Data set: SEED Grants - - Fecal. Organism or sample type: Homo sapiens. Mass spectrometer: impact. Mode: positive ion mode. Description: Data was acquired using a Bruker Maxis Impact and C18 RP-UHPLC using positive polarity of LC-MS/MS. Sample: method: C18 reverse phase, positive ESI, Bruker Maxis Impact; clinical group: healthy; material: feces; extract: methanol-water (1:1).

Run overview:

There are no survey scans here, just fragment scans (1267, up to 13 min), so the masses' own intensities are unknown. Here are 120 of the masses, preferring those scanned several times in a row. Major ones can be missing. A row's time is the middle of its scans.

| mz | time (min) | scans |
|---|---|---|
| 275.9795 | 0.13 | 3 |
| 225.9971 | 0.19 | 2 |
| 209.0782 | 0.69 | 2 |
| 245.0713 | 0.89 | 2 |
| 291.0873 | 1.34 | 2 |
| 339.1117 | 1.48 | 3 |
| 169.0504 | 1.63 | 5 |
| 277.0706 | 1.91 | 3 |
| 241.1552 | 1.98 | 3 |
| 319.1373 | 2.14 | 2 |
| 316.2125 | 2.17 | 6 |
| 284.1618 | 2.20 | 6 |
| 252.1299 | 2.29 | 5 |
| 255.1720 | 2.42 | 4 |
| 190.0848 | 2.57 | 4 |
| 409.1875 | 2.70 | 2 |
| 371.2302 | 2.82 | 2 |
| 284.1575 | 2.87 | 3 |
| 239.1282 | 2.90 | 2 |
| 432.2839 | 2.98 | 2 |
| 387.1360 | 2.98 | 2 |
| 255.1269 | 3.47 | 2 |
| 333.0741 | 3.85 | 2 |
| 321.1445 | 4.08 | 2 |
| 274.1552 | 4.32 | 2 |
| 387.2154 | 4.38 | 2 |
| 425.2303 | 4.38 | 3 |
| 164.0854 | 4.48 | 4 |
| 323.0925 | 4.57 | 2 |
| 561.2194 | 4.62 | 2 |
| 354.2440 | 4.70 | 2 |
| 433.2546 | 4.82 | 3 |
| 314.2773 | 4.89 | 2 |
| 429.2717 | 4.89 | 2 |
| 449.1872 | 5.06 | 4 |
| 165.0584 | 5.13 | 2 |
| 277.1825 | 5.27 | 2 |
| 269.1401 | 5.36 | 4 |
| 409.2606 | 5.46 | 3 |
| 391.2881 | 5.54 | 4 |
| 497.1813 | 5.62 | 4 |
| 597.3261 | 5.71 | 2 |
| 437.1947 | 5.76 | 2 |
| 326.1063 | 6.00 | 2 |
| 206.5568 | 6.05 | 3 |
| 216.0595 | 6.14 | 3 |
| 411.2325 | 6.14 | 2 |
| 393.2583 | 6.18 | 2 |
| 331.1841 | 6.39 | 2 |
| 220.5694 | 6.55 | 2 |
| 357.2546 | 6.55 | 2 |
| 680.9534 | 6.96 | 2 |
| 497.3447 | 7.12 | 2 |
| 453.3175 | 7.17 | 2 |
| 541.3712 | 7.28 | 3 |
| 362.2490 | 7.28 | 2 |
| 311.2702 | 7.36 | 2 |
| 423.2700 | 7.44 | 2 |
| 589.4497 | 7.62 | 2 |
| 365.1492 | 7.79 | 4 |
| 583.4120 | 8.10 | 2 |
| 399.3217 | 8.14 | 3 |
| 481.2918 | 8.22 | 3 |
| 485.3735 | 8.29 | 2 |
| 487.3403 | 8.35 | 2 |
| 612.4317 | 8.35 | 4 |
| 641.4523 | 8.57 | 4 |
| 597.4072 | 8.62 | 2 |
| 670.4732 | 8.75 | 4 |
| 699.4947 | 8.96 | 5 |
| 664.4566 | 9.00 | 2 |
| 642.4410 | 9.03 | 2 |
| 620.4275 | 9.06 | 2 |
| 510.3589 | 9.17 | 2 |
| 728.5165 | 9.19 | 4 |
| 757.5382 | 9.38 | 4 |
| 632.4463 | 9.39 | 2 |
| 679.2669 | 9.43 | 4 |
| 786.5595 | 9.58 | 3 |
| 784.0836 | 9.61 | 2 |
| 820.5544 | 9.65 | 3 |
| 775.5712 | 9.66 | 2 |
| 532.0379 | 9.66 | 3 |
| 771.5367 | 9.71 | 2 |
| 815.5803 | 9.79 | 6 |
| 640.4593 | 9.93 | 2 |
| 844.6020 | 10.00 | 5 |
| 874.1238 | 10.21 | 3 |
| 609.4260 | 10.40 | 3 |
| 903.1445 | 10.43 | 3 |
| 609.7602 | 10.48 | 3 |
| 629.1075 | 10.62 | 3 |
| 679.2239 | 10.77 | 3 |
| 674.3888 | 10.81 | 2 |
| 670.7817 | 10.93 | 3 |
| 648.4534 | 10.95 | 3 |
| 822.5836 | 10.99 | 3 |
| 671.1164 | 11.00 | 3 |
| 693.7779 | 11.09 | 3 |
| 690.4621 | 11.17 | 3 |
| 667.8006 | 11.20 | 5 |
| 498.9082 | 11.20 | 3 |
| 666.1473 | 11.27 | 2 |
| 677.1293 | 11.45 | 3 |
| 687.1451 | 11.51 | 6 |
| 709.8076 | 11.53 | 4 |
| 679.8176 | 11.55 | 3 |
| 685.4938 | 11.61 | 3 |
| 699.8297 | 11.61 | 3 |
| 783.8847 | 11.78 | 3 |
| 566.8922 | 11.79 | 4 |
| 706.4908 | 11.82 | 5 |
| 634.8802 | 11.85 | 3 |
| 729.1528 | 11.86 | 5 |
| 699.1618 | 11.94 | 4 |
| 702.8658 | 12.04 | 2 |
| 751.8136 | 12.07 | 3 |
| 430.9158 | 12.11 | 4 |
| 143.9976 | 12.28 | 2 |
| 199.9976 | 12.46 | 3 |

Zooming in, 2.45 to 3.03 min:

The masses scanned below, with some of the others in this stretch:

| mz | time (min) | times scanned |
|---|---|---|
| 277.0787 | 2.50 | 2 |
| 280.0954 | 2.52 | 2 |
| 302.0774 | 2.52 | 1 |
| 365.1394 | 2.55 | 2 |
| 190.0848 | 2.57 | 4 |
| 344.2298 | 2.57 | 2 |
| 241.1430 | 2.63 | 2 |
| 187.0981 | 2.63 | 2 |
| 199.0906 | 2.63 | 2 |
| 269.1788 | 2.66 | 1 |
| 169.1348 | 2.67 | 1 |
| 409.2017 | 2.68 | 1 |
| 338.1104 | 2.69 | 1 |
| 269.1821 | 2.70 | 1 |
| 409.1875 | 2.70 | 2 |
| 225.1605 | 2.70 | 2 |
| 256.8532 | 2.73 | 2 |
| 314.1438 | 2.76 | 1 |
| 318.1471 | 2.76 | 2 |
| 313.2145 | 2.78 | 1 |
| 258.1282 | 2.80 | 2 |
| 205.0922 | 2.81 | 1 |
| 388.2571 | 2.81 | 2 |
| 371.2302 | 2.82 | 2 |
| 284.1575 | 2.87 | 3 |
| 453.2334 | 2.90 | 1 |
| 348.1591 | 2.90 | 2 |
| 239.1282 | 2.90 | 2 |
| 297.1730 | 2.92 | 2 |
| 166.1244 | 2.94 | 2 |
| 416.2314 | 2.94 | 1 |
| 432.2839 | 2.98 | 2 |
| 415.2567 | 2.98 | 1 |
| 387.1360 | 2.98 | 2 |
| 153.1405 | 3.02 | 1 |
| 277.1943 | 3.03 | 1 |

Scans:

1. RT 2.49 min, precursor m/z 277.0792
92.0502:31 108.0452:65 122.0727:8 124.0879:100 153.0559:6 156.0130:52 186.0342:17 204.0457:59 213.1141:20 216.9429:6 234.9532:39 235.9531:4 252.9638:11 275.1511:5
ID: Ion formula probably C12H13N4O2S+. Confidence 0.53.
Peak formulas, by exact mass:
- 213.1141 C12H13N4+
- 186.0342 C6H8N3O2S+
- 156.0130 C6H6NO2S+
- 124.0879 C6H10N3+
- 108.0452 C6H6NO+
- 92.0502 C6H6N+

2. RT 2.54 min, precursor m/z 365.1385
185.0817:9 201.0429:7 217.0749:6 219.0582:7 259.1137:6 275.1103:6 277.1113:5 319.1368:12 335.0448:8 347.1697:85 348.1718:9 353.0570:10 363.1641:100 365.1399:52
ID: Ion formula C20H22NaO5+; adduct and structure open. Another ion of the same compound would help confirm this. Some main peaks are unassigned, so the spectrum may be mixed.

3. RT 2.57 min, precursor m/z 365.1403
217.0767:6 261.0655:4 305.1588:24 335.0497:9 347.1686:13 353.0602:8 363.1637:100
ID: Ion formula probably C20H22NaO5+. Another ion of the same compound would help confirm this. Some main peaks are unassigned, so the spectrum may be mixed.

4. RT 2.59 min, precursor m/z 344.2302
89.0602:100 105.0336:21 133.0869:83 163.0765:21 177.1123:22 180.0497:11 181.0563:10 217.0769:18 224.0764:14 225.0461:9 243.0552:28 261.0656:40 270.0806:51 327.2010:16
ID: Tentatively heptaethylene glycol, OCCOCCOCCOCCOCCOCCOCCO (C14H30O8, [M+NH4]+). Confidence 0.56.
Peak formulas, by exact mass:
- 327.2010 C14H31O8+
- 180.0497 C5H10NO6+
- 177.1123 C8H17O4+
- 163.0765 C10H11O2+
- 133.0869 C6H13O3+
- 105.0336 C7H5O+
- 89.0602 C4H9O2+
Possible structures for C14H30O8 [M+NH4]+ (probability):
- heptaethylene glycol, OCCOCCOCCOCCOCCOCCOCCO: 56%
- none of these: 44%

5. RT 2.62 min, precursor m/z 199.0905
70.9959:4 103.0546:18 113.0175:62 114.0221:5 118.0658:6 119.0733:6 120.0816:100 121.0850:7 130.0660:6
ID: Ranked ion formulas (unconfirmed): C9H15N2OS+ 0.33. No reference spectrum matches.

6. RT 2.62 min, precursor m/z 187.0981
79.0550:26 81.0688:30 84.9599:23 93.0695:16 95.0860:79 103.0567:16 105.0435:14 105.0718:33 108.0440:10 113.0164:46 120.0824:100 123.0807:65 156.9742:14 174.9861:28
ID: Ranked ion formulas (unconfirmed): C10H11N4+ 0.70. Top candidate: [M+H]+ of C10H10N4. Under C10H11N4+: fragment formulas: 120.0824 C8H10N+, 105.0718 C8H9+, 105.0435 C6H5N2+, 93.0695 C7H9+, 81.0688 C6H9+, 79.0550 C6H7+. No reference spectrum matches.

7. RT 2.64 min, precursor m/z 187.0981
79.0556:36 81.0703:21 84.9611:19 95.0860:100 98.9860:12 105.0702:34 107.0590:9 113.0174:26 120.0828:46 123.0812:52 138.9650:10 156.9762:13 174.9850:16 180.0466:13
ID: Ion C9H15O4+, likely [M+H]+ of C9H14O4; structure open. Confidence 0.78.
Peak formulas, by exact mass:
- 123.0812 C8H11O+
- 105.0702 C8H9+
- 95.0860 C7H11+
- 81.0703 C6H9+
- 79.0556 C6H7+

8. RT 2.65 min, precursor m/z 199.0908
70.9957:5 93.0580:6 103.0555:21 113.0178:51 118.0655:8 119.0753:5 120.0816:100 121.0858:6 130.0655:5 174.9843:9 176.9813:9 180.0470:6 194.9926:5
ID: Ranked ion formulas (unconfirmed): C9H15N2OS+ 0.70. Top candidate: [M+H]+ of C9H14N2OS. Under C9H15N2OS+: peaks explained: 130.0655 C9H8N+, 120.0816 C8H10N+, 118.0655 C8H8N+, 113.0178 C4H5N2S+, 103.0555 C8H7+, 70.9957 C3H3S+. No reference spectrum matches.

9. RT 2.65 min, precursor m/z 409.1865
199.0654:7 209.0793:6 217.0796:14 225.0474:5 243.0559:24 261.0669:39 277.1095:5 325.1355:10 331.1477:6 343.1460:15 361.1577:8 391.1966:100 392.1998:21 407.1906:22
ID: Ion formula probably C19H30NaO8+. A better scan would help confirm this. Some main peaks are unassigned, so the spectrum may be mixed.

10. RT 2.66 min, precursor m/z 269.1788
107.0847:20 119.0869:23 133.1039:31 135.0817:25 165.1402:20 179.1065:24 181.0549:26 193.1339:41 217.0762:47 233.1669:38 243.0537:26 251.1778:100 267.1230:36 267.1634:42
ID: Small ions: 165.1402 C10H17N2+. No formula scored well. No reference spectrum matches.

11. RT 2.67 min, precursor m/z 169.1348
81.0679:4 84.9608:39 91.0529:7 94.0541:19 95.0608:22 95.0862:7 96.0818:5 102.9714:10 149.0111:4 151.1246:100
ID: Ion C9H17N2O+, likely [M+H]+ of C9H16N2O; structure open. Confidence 0.99.
Peak formulas, by exact mass:
- 151.1246 C9H15N2+
- 96.0818 C6H10N+
- 95.0862 C7H11+
- 95.0608 C5H7N2+
- 91.0529 C7H7+
Possible structures for C9H16N2O [M+H]+ (probability):
- (2-pentyl-1H-imidazol-5-yl)methanol, CCCCCc1ncc(CO)[nH]1: 49%
- (5-pentyl-1H-imidazol-2-yl)methanol, CCCCCc1cnc(CO)[nH]1: 8%
- [2-(3-methylbutyl)-1H-imidazol-5-yl]methanol, CC(C)CCc1ncc(CO)[nH]1: 3%
- none of these: 40%

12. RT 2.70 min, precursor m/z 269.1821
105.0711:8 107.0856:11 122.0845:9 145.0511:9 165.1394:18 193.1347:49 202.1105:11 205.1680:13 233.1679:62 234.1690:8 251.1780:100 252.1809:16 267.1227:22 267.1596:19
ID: Precursor loses CH2O2 + H2O to 205.1680. No formula scored well. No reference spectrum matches.

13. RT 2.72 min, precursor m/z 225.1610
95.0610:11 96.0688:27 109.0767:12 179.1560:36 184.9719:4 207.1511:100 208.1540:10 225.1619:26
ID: Tentatively 8-(1-methylimidazol-2-yl)octanoic acid, Cn1ccnc1CCCCCCCC(=O)O (C12H20N2O2, [M+H]+). Confidence 0.50. Class: Fatty Acyls.
Peak formulas, by exact mass:
- 225.1619 C12H21N2O2+ (precursor)
- 207.1511 C12H19N2O+
- 179.1560 C11H19N2+
- 109.0767 C6H9N2+
- 95.0610 C5H7N2+
Possible structures for C12H20N2O2 [M+H]+ (probability):
- 8-(1-methylimidazol-2-yl)octanoic acid, Cn1ccnc1CCCCCCCC(=O)O: 50%
- none of these: 50%

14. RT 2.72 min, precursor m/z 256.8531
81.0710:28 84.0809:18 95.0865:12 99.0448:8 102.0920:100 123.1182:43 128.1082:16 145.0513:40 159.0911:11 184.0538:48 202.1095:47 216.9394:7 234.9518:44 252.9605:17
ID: No formula scored well. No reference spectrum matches.

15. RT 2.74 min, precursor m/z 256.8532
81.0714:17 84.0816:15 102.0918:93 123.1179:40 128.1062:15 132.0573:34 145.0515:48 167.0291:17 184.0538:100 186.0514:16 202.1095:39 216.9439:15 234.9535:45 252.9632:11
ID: No formula scored well. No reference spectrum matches.

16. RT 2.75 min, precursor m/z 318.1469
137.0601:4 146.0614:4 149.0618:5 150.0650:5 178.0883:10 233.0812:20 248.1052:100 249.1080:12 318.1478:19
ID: Ion C16H20N3O4+, likely [M+H]+ of C16H19N3O4; structure open. Confidence 0.97.
Peak formulas, by exact mass:
- 318.1478 C16H20N3O4+ (precursor)
- 248.1052 C12H14N3O3+
- 233.0812 C13H13O4+
- 178.0883 C10H12NO2+
- 150.0650 C7H8N3O+
- 149.0618 C9H9O2+
- 146.0614 C9H8NO+
- 137.0601 C8H9O2+

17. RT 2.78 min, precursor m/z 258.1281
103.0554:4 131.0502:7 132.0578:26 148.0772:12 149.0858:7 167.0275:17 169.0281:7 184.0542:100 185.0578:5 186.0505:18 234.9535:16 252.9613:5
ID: Ion C13H21ClNO2+, likely [M+H]+ of C13H20ClNO2; structure open. Confidence 0.97.
Peak formulas, by exact mass:
- 184.0542 C9H11ClNO+
- 132.0578 C6H11ClN+
- 131.0502 C9H7O+
- 103.0554 C8H7+
Possible structures for C13H20ClNO2 [M+H]+ (probability):
- CC(NC(C)(C)C)C(O)c1ccc(O)c(Cl)c1: 21%
- none of these: 79%

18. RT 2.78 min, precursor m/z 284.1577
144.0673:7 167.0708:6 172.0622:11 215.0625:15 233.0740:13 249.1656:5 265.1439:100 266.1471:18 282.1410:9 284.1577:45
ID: Ranked ion formulas (unconfirmed): C13H22N3O4+ 0.28. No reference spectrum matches.

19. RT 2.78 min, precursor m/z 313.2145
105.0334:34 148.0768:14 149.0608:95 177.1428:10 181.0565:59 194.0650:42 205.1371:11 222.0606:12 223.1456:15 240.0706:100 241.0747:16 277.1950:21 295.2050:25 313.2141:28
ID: Precursor loses H2O to 295.2050, 2 H2O to 277.1950. No formula scored well. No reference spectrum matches.

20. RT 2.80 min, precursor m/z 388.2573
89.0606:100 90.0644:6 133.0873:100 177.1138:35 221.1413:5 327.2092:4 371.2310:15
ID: [M+NH4]+ of C16H34O9, probably Octaethylene glycol, OCCOCCOCCOCCOCCOCCOCCOCCO. Confidence 0.88. Class: Organooxygen compounds.
Peak formulas, by exact mass:
- 371.2310 C16H35O9+
- 177.1138 C8H17O4+ from *CCOCCOCCOCCO
- 133.0873 C6H13O3+ from *CCOCCOCCO
- 89.0606 C4H9O2+ from *CCOCCO
Possible structures for C16H34O9 [M+NH4]+ (probability):
- Octaethylene glycol, OCCOCCOCCOCCOCCOCCOCCOCCO: 88%
- none of these: 12%

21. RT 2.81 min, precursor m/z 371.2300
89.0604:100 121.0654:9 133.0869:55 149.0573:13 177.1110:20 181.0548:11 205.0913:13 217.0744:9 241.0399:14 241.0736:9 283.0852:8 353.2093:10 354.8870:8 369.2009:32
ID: Appears at about the same time as scan 20, and together they fit one molecule, C16H34O9, as [M+NH4]+ there and [M+H]+ here. Tentatively Octaethylene glycol, OCCOCCOCCOCCOCCOCCOCCOCCO (C16H34O9, [M+H]+). A better scan would help confirm this. Confidence 0.64.
Peak formulas, by exact mass:
- 177.1110 C8H17O4+
- 133.0869 C6H13O3+
- 121.0654 C8H9O+
- 89.0604 C4H9O2+
Possible structures for C16H34O9 [M+H]+ (probability):
- Octaethylene glycol, OCCOCCOCCOCCOCCOCCOCCOCCO: 64%
- none of these: 36%

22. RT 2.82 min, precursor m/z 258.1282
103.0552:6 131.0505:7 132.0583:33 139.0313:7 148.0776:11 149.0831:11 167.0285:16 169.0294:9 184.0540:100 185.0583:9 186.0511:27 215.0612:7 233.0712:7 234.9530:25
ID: Ion C13H21ClNO2+, likely [M+H]+ of C13H20ClNO2; structure open. A better scan would help confirm this. Confidence 0.92.
Peak formulas, by exact mass:
- 184.0540 C9H11ClNO+
- 139.0313 C8H8Cl+
- 132.0583 C6H11ClN+
- 131.0505 C9H7O+
- 103.0552 C8H7+
Possible structures for C13H20ClNO2 [M+H]+ (probability):
- CC(NC(C)(C)C)C(O)c1ccc(O)c(Cl)c1: 19%
- none of these: 81%

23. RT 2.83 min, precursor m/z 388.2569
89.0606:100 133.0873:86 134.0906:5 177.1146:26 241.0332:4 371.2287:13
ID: Ion formula C16H38NO9+; adduct and structure open. Confidence 1.00. Class: Organooxygen compounds.
Peak formulas, by exact mass:
- 371.2287 C16H35O9+
- 133.0873 C6H13O3+
- 89.0606 C4H9O2+

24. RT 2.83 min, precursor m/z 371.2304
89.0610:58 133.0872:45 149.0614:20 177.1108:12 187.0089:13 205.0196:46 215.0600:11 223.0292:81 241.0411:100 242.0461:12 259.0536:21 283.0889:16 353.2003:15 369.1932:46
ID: Elutes with scan 20, and together they fit one molecule, C16H34O9, as [M+NH4]+ there and [M+H]+ here. So this ion is probably C16H35O9+.

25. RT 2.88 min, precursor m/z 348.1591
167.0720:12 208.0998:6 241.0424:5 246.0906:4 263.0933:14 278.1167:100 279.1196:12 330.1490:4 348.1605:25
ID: Ion formula probably C17H22N3O5+. Confidence 0.67.
Peak formulas, by exact mass:
- 330.1490 C17H20N3O4+
- 278.1167 C13H16N3O4+
- 263.0933 C14H15O5+
- 246.0906 C12H12N3O3+
- 167.0720 C9H11O3+

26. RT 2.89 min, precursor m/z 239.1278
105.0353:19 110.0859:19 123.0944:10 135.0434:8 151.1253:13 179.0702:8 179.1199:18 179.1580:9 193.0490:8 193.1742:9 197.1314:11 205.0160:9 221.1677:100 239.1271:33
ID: Precursor loses C5H7NO3 to 110.0859. No formula scored well. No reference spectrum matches.

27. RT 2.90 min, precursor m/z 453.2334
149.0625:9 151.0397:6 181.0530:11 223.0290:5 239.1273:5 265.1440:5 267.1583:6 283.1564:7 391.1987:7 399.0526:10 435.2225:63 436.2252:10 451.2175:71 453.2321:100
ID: Precursor loses H2O to 435.2225. Ranked ion formulas (unconfirmed): C25H33N4O2S+ 0.24. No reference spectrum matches.

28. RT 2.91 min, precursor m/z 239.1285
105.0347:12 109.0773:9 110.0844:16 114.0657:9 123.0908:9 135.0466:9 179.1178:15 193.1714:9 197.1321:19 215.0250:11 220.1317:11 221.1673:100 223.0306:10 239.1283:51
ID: Precursor loses C5H7NO3 to 110.0844. Small ions: 109.0773 C6H9N2+. No formula scored well. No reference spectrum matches.

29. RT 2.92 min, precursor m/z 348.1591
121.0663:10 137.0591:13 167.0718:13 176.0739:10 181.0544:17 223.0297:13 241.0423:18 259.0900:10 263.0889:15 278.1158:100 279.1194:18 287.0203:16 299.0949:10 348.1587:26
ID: Ranked ion formulas (unconfirmed): C19H23FNO4+ 0.14; C14H26N3O5S+ 0.11. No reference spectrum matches.

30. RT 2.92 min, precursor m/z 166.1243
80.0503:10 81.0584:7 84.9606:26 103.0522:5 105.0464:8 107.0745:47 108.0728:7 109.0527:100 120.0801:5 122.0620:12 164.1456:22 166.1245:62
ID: Ion formula C10H16NO+; adduct and structure open. Confidence 0.99.
Peak formulas, by exact mass:
- 166.1245 C10H16NO+ (precursor)
- 122.0620 C7H8NO+
- 120.0801 C8H10N+
- 80.0503 C5H6N+

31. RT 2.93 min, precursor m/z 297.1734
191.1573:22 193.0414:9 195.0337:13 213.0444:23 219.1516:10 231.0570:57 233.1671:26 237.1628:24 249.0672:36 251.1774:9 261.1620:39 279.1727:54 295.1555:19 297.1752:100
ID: No formula scored well. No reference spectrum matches.

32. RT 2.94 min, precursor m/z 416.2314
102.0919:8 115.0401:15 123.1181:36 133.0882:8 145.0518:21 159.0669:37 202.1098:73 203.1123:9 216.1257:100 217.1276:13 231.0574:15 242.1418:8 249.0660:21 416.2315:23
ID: Ion C20H34NO8+, likely [M+H]+ of C20H33NO8; structure open. A better scan would help confirm this. Confidence 0.88.
Peak formulas, by exact mass:
- 416.2315 C20H34NO8+ (precursor)
- 242.1418 C12H20NO4+
- 216.1257 C10H18NO4+
- 202.1098 C9H16NO4+
- 159.0669 C7H11O4+
- 123.1181 C9H15+
- 115.0401 C5H7O3+
- 102.0919 C5H12NO+

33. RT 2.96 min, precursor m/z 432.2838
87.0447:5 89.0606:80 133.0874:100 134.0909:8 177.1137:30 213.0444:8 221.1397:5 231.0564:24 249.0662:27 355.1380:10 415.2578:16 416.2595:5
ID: Ion formula C18H42NO10+; adduct and structure open. Confidence 1.00. Class: Organooxygen compounds.
Peak formulas, by exact mass:
- 415.2578 C18H39O10+
- 221.1397 C10H21O5+
- 177.1137 C8H17O4+
- 133.0874 C6H13O3+
- 89.0606 C4H9O2+
- 87.0447 C4H7O2+

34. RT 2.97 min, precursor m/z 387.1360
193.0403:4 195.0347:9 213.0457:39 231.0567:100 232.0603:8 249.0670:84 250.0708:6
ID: Reads as metal adduct ion. Confidence 0.60.

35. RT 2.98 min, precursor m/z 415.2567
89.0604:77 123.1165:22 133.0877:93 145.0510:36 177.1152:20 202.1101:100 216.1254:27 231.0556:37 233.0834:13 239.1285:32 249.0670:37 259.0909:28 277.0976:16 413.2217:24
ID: Ion formula probably C18H39O10+. Some main peaks are unassigned, so the spectrum may be mixed.

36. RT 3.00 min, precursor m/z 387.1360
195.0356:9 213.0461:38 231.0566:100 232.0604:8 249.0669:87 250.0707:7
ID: Reads as metal adduct ion. Confidence 0.60.

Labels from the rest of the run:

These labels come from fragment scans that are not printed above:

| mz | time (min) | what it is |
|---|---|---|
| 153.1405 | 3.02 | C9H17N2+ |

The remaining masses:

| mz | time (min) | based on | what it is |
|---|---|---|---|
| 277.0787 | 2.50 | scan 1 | tentatively C12H13N4O2S+ |
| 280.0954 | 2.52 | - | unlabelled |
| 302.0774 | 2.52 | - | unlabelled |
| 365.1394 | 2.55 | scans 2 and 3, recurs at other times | probably C20H22NaO5+ (the spectrum may be mixed) (perhaps background, or a peak's tail) |
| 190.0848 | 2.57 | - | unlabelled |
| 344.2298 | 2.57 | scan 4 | tentatively heptaethylene glycol, C14H30O8 [M+NH4]+, usually a lab contaminant |
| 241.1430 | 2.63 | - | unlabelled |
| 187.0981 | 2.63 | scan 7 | probably C9H14O4 [M+H]+ |
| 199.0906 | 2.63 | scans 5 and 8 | unlabelled |
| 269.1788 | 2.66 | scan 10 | unlabelled |
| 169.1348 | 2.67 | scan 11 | probably C9H16N2O [M+H]+ |
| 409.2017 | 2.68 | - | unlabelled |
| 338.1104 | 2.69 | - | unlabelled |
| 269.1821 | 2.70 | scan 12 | unlabelled |
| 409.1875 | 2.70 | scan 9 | tentatively C19H30NaO8+ (the spectrum may be mixed) |
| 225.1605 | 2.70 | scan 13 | tentatively 8-(1-methylimidazol-2-yl)octanoic acid, C12H20N2O2 [M+H]+ |
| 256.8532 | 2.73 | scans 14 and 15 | unlabelled |
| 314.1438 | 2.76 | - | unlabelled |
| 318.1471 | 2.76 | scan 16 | probably C16H19N3O4 [M+H]+ |
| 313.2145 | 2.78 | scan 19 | unlabelled |
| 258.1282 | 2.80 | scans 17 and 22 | probably C13H20ClNO2 [M+H]+ |
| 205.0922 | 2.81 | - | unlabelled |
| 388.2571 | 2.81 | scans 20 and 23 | likely Octaethylene glycol, C16H34O9 [M+NH4]+, usually a lab contaminant |
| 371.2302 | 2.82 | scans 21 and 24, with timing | probably [M+H]+ of the molecule that gives 388.2571 (likely Octaethylene glycol), usually a lab contaminant |
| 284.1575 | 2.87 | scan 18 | unlabelled |
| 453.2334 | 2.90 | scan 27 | unlabelled |
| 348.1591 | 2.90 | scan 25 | tentatively C17H22N3O5+ |
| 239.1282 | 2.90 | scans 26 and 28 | unlabelled |
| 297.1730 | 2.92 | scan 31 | unlabelled |
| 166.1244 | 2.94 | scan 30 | C10H16NO+ |
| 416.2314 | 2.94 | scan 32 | probably C20H33NO8 [M+H]+ |
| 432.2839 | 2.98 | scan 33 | C18H42NO10+ |
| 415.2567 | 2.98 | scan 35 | tentatively C18H39O10+ (the spectrum may be mixed) |
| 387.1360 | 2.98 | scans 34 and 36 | probably a metal adduct ion |
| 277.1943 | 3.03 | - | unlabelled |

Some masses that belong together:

- At 2.81 min, 2 masses probably come from one molecule, likely Octaethylene glycol (C16H34O9), usually a lab contaminant: 388.2571 [M+NH4]+ and 371.2302 [M+H]+.